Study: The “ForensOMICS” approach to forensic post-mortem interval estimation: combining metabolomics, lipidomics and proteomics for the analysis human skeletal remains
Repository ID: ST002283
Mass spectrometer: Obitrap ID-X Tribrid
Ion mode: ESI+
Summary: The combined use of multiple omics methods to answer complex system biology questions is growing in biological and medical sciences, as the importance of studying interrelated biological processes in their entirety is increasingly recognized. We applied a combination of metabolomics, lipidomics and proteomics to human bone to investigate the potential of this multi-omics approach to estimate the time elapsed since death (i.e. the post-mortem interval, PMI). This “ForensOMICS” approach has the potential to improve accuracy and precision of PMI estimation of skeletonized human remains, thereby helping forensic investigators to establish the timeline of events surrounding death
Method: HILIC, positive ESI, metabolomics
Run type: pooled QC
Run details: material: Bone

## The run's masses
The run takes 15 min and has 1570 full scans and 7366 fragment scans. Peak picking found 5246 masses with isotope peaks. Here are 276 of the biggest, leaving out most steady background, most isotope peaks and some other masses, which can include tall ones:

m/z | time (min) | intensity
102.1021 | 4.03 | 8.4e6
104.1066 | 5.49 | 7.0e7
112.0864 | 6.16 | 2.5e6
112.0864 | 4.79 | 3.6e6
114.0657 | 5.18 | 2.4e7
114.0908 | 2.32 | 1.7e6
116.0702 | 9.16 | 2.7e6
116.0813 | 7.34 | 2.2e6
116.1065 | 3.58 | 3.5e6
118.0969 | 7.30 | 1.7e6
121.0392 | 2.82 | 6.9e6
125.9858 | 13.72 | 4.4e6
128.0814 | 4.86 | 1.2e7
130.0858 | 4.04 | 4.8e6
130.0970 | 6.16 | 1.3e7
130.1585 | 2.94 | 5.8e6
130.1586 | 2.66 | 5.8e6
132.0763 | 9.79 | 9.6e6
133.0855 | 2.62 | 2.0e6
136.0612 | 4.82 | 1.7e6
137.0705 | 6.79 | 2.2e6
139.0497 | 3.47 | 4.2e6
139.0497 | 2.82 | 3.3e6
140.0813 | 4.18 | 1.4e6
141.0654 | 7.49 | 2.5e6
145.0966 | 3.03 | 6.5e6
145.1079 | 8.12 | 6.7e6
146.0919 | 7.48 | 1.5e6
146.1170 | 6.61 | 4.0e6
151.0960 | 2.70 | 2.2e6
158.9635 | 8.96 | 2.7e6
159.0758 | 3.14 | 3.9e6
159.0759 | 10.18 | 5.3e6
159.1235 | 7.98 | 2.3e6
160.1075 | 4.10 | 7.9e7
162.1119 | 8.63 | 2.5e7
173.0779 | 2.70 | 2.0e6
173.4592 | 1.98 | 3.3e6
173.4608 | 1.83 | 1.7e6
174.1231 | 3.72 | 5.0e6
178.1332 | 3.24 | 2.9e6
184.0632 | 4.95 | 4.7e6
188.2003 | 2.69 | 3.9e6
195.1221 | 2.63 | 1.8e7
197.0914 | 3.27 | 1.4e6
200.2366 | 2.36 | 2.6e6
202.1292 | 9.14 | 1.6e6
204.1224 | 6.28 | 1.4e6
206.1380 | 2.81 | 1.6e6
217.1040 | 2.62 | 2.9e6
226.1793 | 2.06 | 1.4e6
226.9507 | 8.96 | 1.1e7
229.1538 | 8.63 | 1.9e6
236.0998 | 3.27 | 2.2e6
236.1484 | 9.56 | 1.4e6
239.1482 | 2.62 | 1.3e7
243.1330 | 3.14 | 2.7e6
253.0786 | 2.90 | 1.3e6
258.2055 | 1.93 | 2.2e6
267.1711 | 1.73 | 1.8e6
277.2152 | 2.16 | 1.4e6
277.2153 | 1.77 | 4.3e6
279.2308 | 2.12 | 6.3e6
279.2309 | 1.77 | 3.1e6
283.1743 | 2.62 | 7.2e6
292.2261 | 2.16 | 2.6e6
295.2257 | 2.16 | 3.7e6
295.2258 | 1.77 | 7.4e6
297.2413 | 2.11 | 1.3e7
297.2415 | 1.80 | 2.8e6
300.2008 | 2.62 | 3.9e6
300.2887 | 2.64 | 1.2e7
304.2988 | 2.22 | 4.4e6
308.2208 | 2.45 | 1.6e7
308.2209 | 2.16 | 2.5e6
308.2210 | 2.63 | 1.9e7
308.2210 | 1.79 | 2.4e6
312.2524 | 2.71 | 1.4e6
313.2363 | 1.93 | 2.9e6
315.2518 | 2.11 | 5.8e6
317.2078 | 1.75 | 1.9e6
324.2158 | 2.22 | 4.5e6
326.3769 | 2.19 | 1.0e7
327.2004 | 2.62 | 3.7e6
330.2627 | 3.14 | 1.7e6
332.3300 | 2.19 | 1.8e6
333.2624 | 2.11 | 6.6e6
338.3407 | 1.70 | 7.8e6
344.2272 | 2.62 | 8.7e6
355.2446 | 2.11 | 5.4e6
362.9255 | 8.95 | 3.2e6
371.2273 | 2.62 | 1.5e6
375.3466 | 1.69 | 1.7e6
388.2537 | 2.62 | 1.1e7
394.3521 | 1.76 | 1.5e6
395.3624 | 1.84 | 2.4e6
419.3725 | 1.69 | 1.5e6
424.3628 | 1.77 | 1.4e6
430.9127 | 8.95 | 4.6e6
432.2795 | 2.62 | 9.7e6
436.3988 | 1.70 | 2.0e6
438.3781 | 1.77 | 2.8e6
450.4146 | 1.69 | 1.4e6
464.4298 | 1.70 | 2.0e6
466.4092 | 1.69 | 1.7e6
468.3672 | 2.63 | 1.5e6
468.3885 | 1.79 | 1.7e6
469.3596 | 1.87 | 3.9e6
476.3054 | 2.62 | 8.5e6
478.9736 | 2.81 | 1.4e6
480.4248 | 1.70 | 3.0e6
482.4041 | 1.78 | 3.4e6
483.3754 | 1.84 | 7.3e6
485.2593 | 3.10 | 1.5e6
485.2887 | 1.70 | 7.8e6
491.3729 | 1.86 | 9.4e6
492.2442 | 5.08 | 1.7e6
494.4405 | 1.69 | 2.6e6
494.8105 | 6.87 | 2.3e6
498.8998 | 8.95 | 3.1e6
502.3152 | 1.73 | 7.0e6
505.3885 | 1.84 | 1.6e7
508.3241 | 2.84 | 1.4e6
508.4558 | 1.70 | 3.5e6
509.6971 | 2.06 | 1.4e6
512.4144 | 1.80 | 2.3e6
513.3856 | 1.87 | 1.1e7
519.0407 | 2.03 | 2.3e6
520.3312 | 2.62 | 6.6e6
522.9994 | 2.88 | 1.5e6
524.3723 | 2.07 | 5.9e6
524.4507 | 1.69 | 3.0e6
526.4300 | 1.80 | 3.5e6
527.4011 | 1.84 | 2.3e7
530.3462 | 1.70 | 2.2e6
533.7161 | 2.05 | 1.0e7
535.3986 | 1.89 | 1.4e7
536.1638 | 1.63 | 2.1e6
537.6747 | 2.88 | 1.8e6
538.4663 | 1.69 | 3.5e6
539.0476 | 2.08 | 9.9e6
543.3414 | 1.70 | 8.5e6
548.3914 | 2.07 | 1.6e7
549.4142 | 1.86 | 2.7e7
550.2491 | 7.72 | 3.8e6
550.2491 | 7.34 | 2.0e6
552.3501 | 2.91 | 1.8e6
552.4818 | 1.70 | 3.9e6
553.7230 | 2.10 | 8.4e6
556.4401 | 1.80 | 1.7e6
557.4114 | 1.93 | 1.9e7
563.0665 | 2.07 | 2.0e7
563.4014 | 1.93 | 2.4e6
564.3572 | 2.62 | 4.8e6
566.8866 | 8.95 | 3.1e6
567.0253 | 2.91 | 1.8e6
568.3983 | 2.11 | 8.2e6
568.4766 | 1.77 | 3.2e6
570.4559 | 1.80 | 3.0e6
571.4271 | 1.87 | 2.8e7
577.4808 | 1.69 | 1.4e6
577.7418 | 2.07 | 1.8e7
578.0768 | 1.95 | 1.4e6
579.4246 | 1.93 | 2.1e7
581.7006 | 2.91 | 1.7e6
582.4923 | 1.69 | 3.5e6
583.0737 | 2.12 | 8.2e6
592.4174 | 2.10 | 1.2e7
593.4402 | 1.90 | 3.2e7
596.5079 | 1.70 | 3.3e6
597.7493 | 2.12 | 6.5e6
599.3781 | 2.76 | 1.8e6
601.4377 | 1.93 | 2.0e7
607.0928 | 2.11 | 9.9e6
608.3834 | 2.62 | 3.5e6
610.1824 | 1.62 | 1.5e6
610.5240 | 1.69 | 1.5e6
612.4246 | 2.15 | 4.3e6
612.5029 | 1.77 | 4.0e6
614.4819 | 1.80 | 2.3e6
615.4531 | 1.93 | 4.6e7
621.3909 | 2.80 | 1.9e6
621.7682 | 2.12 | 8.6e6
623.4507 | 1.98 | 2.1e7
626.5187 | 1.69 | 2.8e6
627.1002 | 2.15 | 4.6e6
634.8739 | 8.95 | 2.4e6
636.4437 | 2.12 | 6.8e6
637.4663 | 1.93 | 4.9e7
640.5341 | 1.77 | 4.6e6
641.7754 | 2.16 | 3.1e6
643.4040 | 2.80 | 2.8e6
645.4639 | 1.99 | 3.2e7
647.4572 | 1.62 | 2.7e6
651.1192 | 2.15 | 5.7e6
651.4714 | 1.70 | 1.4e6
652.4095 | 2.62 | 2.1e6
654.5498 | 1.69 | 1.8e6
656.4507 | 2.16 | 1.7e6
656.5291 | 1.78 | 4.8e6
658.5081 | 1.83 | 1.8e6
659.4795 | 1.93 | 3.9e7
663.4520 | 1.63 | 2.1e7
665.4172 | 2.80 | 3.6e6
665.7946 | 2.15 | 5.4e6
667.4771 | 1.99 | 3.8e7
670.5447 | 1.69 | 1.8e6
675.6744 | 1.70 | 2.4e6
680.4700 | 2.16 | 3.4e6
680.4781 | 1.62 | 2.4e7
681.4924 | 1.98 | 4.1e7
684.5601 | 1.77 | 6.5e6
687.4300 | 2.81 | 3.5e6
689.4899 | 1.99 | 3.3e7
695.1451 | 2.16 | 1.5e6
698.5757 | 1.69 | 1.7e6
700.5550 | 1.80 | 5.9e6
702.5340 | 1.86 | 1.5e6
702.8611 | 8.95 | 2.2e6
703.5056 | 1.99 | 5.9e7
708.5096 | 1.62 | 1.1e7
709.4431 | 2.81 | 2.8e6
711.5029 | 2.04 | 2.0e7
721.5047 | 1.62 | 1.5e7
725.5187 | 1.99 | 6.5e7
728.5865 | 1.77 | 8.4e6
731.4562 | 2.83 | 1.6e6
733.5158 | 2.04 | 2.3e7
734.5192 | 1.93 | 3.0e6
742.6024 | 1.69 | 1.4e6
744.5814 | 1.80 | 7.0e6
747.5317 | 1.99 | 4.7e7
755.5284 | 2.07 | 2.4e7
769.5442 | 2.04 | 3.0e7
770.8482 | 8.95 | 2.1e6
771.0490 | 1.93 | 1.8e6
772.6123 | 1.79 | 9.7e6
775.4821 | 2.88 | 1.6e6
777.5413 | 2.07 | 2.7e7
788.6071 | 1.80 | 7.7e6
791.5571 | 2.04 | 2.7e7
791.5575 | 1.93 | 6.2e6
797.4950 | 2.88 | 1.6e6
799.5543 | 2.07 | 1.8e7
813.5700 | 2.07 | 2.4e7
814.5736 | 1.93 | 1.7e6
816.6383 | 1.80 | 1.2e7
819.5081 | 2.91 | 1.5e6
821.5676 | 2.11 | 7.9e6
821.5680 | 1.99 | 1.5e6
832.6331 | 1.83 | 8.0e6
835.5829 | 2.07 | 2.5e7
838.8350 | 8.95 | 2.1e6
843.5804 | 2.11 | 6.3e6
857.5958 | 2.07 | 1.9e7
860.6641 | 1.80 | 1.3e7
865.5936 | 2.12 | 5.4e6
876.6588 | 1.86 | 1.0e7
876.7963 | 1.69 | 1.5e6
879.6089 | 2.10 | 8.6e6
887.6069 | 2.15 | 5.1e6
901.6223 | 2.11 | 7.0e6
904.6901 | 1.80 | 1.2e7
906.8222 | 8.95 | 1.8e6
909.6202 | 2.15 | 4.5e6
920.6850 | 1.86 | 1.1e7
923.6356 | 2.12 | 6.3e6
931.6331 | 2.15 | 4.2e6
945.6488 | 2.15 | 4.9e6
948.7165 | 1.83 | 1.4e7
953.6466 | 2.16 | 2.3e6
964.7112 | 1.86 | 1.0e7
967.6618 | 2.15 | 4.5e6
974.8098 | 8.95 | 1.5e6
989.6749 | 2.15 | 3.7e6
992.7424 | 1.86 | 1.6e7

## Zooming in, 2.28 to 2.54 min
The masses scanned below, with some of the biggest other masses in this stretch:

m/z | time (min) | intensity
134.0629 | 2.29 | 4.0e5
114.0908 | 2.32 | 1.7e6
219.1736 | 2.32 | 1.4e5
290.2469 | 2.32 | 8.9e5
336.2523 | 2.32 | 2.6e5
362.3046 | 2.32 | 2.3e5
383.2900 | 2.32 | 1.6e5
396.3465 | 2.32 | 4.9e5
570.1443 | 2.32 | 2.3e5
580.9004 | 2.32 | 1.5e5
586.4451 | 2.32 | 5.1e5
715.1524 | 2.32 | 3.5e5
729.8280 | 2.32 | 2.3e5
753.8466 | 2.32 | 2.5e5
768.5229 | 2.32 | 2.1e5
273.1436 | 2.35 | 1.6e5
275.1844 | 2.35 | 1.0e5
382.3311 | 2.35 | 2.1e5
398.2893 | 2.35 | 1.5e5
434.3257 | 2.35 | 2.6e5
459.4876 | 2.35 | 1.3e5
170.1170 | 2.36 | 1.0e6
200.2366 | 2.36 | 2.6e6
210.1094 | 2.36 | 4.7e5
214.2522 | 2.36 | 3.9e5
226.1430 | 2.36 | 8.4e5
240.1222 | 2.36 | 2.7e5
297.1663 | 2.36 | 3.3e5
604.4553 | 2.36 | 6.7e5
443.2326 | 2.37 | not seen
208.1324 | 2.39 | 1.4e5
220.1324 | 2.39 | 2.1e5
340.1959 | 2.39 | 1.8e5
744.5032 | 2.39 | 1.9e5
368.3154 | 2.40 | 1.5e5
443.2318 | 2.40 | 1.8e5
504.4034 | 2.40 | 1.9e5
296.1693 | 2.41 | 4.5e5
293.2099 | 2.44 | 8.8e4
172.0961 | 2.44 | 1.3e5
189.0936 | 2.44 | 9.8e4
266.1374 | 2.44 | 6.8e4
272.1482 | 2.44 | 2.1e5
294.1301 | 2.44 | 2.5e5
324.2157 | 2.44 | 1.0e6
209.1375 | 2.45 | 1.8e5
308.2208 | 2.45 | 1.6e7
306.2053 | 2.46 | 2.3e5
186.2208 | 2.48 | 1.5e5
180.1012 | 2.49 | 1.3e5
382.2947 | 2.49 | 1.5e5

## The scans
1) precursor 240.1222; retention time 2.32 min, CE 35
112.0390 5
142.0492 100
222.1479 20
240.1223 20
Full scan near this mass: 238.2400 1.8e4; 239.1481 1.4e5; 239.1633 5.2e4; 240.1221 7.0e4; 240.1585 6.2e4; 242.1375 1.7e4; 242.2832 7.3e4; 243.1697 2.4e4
Tentatively Dihydroisoflavipucine, Cc1cc2c(c(=O)[nH]1)OC(C(O)CC(C)C)O2 (C12H17NO4, [M+H]+). Likely class: Pyridines and derivatives.
Assigned peaks: 112.0390 = C5H6NO2+; 142.0492 = C6H8NO3+; 240.1223 = C12H18NO4+ precursor
Possible structures for C12H17NO4 [M+H]+ (probability): 0.62 Dihydroisoflavipucine, Cc1cc2c(c(=O)[nH]1)OC(C(O)CC(C)C)O2; 0.38 something else

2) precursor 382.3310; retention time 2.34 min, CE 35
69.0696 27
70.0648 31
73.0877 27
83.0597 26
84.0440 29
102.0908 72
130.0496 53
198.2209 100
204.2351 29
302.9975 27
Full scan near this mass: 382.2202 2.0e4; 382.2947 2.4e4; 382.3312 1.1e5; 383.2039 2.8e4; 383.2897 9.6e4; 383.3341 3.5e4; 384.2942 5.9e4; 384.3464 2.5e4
Ion formula probably C23H44NO3+. This scan alone may not settle the call.
Assigned peaks: 69.0696 = C5H9+; 70.0648 = C4H8N+; 84.0440 = C4H6NO+; 102.0908 = C5H12NO+; 130.0496 = C5H8NO3+; 198.2209 = C13H28N+

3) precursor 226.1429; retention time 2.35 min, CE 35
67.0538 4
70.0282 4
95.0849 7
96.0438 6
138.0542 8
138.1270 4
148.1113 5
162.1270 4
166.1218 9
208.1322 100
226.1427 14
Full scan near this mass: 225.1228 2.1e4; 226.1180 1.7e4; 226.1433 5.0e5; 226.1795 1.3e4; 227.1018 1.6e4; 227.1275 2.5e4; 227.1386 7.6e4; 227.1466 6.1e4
Likely formula C12H19NO3 ([M+H]+, ion C12H20NO3+).
Assigned peaks: 67.0538 = C5H7+; 70.0282 = C3H4NO+; 95.0849 = C7H11+; 96.0438 = C5H6NO+; 138.0542 = C7H8NO2+; 138.1270 = C9H16N+; 148.1113 = C10H14N+; 162.1270 = C11H16N+; 166.1218 = C10H16NO+; 208.1322 = C12H18NO2+; 226.1427 = C12H20NO3+ precursor

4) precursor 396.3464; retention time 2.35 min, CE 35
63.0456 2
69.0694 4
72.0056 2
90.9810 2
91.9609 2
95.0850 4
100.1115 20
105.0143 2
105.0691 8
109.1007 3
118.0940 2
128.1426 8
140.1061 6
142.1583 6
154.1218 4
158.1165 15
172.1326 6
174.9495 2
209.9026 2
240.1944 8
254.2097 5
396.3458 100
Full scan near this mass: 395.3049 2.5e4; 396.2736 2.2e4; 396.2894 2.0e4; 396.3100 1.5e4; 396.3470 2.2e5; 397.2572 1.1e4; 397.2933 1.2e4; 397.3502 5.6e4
Likely formula C24H45NO3 ([M+H]+, ion C24H46NO3+). This scan alone may not settle the call.
Assigned peaks: 69.0694 = C5H9+; 95.0850 = C7H11+; 100.1115 = C6H14N+; 105.0691 = C8H9+; 109.1007 = C8H13+; 128.1426 = C8H18N+; 140.1061 = C8H14NO+; 142.1583 = C9H20N+; 154.1218 = C9H16NO+; 158.1165 = C8H16NO2+; 172.1326 = C9H18NO2+; 240.1944 = C14H26NO2+; 254.2097 = C15H28NO2+; 396.3458 = C24H46NO3+ precursor
Possible structures for C24H45NO3 [M+H]+ (probability): 0.19 4-[(hexadecanoylamino)methyl]cyclohexane-1-carboxylic acid, CCCCCCCCCCCCCCCC(=O)NCC1CCC(C(=O)O)CC1; 0.81 something else

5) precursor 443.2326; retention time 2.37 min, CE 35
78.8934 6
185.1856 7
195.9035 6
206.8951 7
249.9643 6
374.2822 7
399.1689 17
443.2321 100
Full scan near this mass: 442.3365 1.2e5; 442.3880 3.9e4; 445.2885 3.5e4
The ion is C28H31N2O3+. This scan alone may not settle the call.

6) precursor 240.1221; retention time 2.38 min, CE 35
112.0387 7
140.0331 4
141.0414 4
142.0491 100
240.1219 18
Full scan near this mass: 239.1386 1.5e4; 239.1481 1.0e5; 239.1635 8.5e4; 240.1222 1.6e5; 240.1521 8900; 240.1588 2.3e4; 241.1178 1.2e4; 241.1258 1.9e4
The ion is C12H18NO4+. Likely class: Pyridines and derivatives.
Assigned peaks: 112.0387 = C5H6NO2+; 140.0331 = C6H6NO3+; 142.0491 = C6H8NO3+; 240.1219 = C12H18NO4+ precursor

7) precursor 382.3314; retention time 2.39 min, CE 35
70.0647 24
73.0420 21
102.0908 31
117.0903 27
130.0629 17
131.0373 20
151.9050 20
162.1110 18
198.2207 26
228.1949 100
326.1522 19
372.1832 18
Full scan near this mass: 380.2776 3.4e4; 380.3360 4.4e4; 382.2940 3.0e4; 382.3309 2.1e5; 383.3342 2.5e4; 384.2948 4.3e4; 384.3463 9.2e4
Ion formula probably C23H44NO3+. This scan alone may not settle the call.
Assigned peaks: 70.0647 = C4H8N+; 102.0908 = C5H12NO+; 117.0903 = C6H13O2+; 162.1110 = C7H16NO3+; 198.2207 = C13H28N+; 228.1949 = C13H26NO2+

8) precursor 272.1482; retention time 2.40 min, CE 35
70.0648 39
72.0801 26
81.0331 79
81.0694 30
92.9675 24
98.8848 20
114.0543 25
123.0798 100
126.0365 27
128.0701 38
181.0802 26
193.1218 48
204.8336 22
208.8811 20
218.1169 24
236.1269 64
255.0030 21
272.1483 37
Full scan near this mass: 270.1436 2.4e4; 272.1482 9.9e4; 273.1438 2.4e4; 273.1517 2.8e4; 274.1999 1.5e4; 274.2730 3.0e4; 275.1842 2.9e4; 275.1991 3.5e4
Likely formula C13H21NO5 ([M+H]+, ion C13H22NO5+). This scan alone may not settle the call.
Assigned peaks: 70.0648 = C4H8N+; 72.0801 = C4H10N+; 81.0331 = C5H5O+; 81.0694 = C6H9+; 114.0543 = C5H8NO2+; 123.0798 = C8H11O+; 128.0701 = C6H10NO2+; 193.1218 = C12H17O2+; 218.1169 = C13H16NO2+; 236.1269 = C13H18NO3+; 272.1483 = C13H22NO5+ precursor

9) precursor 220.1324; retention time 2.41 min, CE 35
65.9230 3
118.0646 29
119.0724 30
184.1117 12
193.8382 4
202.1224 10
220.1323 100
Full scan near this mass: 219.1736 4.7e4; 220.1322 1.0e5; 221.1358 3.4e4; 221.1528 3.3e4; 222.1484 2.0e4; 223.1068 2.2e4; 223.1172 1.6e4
Likely formula C13H17NO2 ([M+H]+, ion C13H18NO2+). Likely class: Pyridines and derivatives.
Assigned peaks: 118.0646 = C8H8N+; 119.0724 = C8H9N+•; 184.1117 = C13H14N+; 202.1224 = C13H16NO+; 220.1323 = C13H18NO2+ precursor

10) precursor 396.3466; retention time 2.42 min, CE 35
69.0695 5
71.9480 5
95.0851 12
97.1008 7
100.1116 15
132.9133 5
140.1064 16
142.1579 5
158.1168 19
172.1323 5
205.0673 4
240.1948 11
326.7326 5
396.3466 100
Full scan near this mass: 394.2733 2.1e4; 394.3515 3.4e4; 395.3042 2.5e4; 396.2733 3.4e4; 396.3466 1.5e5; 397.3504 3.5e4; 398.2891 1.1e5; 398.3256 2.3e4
Ranked ion formulas (unconfirmed): C24H46NO3+ 0.78. Top candidate: [M+H]+ of C24H45NO3. Under C24H46NO3+: fragments: 240.1948 C14H26NO2+, 172.1323 C9H18NO2+, 158.1168 C8H16NO2+, 142.1579 C9H20N+, 140.1064 C8H14NO+, 100.1116 C6H14N+, 97.1008 C7H13+, 95.0851 C7H11+, 69.0695 C5H9+.

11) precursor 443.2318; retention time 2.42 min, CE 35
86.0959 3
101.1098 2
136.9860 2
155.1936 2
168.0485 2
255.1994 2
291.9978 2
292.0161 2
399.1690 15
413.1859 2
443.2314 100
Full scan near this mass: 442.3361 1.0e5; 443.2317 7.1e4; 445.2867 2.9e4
The ion is C28H31N2O3+. Likely class: Benzopyrans.
Assigned peaks: 86.0959 = C5H12N+; 399.1690 = C25H23N2O3+; 443.2314 = C28H31N2O3+ precursor

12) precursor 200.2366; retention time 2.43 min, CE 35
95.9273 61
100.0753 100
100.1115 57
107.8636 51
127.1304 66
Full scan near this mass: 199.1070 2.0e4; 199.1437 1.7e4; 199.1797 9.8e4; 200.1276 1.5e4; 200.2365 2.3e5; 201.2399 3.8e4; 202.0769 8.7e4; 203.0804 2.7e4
Ion formula probably C13H30N+. Much of the strong signal is not assigned to this ion.

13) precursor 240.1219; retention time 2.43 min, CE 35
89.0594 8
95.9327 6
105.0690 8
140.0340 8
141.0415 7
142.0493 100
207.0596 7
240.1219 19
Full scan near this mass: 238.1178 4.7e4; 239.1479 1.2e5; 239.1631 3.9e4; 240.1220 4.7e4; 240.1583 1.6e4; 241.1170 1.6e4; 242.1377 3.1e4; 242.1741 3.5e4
Tentatively Dihydroisoflavipucine, Cc1cc2c(c(=O)[nH]1)OC(C(O)CC(C)C)O2 (C12H17NO4, [M+H]+). Likely class: Pyridines and derivatives.
Assigned peaks: 89.0594 = C4H9O2+; 105.0690 = C8H9+; 140.0340 = C6H6NO3+; 142.0493 = C6H8NO3+; 240.1219 = C12H18NO4+ precursor
Possible structures for C12H17NO4 [M+H]+ (probability): 0.62 Dihydroisoflavipucine, Cc1cc2c(c(=O)[nH]1)OC(C(O)CC(C)C)O2; 0.38 something else

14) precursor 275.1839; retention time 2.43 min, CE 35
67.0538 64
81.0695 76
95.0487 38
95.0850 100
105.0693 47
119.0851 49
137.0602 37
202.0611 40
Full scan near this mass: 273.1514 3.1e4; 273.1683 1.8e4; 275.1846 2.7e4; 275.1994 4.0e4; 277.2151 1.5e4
Likely formula C14H26O5 ([M+H]+, ion C14H27O5+). This scan alone may not settle the call. The spectrum may be mixed.
Assigned peaks: 67.0538 = C5H7+; 81.0695 = C6H9+; 95.0487 = C6H7O+; 95.0850 = C7H11+; 105.0693 = C8H9+; 119.0851 = C9H11+

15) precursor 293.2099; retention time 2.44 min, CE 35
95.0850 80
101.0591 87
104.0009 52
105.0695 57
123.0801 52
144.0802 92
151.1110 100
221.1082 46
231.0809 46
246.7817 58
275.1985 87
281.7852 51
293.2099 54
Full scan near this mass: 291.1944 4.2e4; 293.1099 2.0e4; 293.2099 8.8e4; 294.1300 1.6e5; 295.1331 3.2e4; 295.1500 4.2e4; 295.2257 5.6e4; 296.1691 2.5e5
Ion formula probably C18H29O3+.
Assigned peaks: 95.0850 = C7H11+; 101.0591 = C5H9O2+; 105.0695 = C8H9+; 123.0801 = C8H11O+; 151.1110 = C10H15O+; 275.1985 = C18H27O2+; 293.2099 = C18H29O3+ precursor
Possible structures for C18H28O3 [M+H]+ (probability): 0.34 Mueggelone, CCC=CCC1OC1C=CC1CCCCCCCC(=O)O1; 0.04 10-OPDA, CCC=CCC1C=CC(=O)C1CCCCCCCC(=O)O; 0.62 something else

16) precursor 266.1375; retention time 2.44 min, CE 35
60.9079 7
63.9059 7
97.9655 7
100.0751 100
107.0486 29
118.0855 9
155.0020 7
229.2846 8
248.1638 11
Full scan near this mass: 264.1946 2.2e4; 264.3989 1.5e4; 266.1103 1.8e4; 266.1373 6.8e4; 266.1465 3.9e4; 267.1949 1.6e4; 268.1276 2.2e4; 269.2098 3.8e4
Ion formula probably C14H20NO4+.
Assigned peaks: 100.0751 = C5H10NO+; 107.0486 = C7H7O+; 118.0855 = C5H12NO2+

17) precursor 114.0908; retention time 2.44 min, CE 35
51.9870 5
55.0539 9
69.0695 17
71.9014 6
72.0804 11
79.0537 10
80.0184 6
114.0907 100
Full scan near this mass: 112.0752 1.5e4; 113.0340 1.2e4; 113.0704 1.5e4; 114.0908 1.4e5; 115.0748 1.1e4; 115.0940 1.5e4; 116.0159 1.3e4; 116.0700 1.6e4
Likely formula C6H11NO ([M+H]+, ion C6H12NO+).
Assigned peaks: 55.0539 = C4H7+; 69.0695 = C5H9+; 72.0804 = C4H10N+; 79.0537 = C6H7+; 114.0907 = C6H12NO+ precursor

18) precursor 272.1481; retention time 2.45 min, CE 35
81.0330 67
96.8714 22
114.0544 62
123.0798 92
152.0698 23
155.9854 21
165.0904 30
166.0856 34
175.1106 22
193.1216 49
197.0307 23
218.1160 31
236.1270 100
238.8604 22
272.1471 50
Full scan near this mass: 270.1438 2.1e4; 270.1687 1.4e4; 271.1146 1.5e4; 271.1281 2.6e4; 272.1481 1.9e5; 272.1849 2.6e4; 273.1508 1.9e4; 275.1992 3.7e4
Likely formula C13H21NO5 ([M+H]+, ion C13H22NO5+).
Assigned peaks: 81.0330 = C5H5O+; 114.0544 = C5H8NO2+; 123.0798 = C8H11O+; 152.0698 = C8H10NO2+; 165.0904 = C10H13O2+; 166.0856 = C9H12NO2+; 175.1106 = C12H15O+; 193.1216 = C12H17O2+; 218.1160 = C13H16NO2+; 236.1270 = C13H18NO3+; 272.1471 = C13H22NO5+ precursor

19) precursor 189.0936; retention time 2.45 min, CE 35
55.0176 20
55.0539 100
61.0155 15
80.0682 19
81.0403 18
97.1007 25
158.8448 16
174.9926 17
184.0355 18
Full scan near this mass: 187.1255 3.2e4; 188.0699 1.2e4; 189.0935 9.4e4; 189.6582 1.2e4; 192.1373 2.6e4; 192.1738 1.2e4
The ion is C9H17O2S+. This scan alone may not settle the call.
Assigned peaks: 55.0176 = C3H3O+; 55.0539 = C4H7+; 97.1007 = C7H13+
Possible structures for C9H18O3S [M+H-H2O]+ (probability): 0.18 C[S+]([O-])CCCCCCCC(=O)O (in silico); 0.82 something else

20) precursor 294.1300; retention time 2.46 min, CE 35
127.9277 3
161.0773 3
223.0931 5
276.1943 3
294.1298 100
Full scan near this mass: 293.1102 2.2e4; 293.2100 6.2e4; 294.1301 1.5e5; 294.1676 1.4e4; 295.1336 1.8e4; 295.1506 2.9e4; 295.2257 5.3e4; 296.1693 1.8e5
Appears at about the same time as scan 8, and the two masses fit one molecule, C13H21NO5, as [M+H]+ there and [M+Na]+ here. That would make the ion C13H21NNaO5+.

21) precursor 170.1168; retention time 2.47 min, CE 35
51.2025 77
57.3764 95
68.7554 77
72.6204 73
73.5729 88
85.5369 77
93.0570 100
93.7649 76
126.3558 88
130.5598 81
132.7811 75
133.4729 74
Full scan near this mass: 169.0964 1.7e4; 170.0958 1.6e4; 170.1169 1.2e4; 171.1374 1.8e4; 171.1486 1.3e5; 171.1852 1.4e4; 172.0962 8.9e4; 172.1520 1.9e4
The ion is C9H16NO2+. This scan alone may not settle the call. Much of the strong signal is not assigned to this ion. The spectrum may be mixed.

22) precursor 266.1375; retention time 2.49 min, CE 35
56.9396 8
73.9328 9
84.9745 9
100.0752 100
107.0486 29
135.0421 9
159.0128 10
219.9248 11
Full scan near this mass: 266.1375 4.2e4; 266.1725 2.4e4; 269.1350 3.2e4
Ion formula probably C14H20NO4+.
Assigned peaks: 100.0752 = C5H10NO+; 107.0486 = C7H7O+

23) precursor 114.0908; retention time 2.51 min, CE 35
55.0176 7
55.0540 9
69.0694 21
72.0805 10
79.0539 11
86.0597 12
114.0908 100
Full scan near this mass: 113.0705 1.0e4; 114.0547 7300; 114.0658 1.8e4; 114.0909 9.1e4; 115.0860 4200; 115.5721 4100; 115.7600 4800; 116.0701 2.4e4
The ion is C6H12NO+. This scan alone may not settle the call.
Assigned peaks: 55.0176 = C3H3O+; 55.0540 = C4H7+; 69.0694 = C5H9+; 72.0805 = C4H10N+; 79.0539 = C6H7+; 86.0597 = C4H8NO+; 114.0908 = C6H12NO+ precursor

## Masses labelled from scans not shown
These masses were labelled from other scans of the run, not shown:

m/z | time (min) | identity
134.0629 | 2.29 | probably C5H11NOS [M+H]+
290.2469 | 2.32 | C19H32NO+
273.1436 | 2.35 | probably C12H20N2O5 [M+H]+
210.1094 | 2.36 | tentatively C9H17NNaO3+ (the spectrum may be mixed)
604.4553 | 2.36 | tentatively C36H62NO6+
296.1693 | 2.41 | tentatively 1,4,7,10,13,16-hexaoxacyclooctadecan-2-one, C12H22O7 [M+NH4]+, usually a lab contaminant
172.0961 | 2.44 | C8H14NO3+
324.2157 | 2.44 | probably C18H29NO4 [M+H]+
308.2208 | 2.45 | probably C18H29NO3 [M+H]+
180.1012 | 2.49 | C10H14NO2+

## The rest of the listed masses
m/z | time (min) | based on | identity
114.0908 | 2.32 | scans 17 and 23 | probably C6H11NO [M+H]+
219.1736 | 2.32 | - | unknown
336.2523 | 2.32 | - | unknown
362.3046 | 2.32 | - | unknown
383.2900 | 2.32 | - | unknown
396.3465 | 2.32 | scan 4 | probably C24H45NO3 [M+H]+
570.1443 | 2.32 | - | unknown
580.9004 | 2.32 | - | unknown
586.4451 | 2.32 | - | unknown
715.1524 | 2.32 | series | probably an ethoxylated polymer, in a series 44.026 Da apart in neutral mass
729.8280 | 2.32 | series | probably an ethoxylated polymer, in a series 44.026 Da apart in neutral mass
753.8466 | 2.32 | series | probably an ethoxylated polymer, in a series 44.026 Da apart in neutral mass
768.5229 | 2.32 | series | probably an ethoxylated polymer, in a series 44.026 Da apart in neutral mass
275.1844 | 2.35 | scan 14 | probably C14H26O5 [M+H]+ (the spectrum may be mixed)
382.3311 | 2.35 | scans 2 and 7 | tentatively C23H44NO3+
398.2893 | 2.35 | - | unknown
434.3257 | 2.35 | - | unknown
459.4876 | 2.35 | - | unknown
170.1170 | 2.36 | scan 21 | probably C9H16NO2+ (the spectrum may be mixed)
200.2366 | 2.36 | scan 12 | tentatively C13H30N+ (the spectrum may be mixed)
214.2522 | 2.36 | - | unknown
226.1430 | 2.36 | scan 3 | probably C12H19NO3 [M+H]+
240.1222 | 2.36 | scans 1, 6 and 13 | tentatively Dihydroisoflavipucine, C12H17NO4 [M+H]+
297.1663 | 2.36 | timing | probably [M+Na]+ of the molecule that gives 275.1844 (C14H26O5)
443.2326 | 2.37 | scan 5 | probably C28H31N2O3+ (not in the survey scan, so doubtful)
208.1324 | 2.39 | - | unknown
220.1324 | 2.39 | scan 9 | probably C13H17NO2 [M+H]+
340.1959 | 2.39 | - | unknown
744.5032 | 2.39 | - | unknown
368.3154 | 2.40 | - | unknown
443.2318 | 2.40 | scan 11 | C28H31N2O3+
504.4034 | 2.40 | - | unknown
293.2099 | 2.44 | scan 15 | tentatively C18H29O3+
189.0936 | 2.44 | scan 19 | probably C9H17O2S+
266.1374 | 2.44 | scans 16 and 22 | tentatively C14H20NO4+
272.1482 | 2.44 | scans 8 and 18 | probably C13H21NO5 [M+H]+
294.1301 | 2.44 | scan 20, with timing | probably [M+Na]+ of the molecule that gives 272.1482 (C13H21NO5)
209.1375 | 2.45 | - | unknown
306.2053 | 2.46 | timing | probably [M+H-H2O]+ of the molecule that gives 324.2157 (C18H29NO4)
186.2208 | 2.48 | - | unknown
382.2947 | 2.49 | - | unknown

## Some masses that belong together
- At 2.35 min, 2 masses probably come from one molecule, C14H26O5: 275.1844 [M+H]+ and 297.1663 [M+Na]+.
- At 2.44 min, 2 masses probably come from one molecule, C13H21NO5: 272.1482 [M+H]+ and 294.1301 [M+Na]+.
- At 2.44 min, 2 masses probably come from one molecule, C18H29NO4: 324.2157 [M+H]+ and 306.2053 [M+H-H2O]+.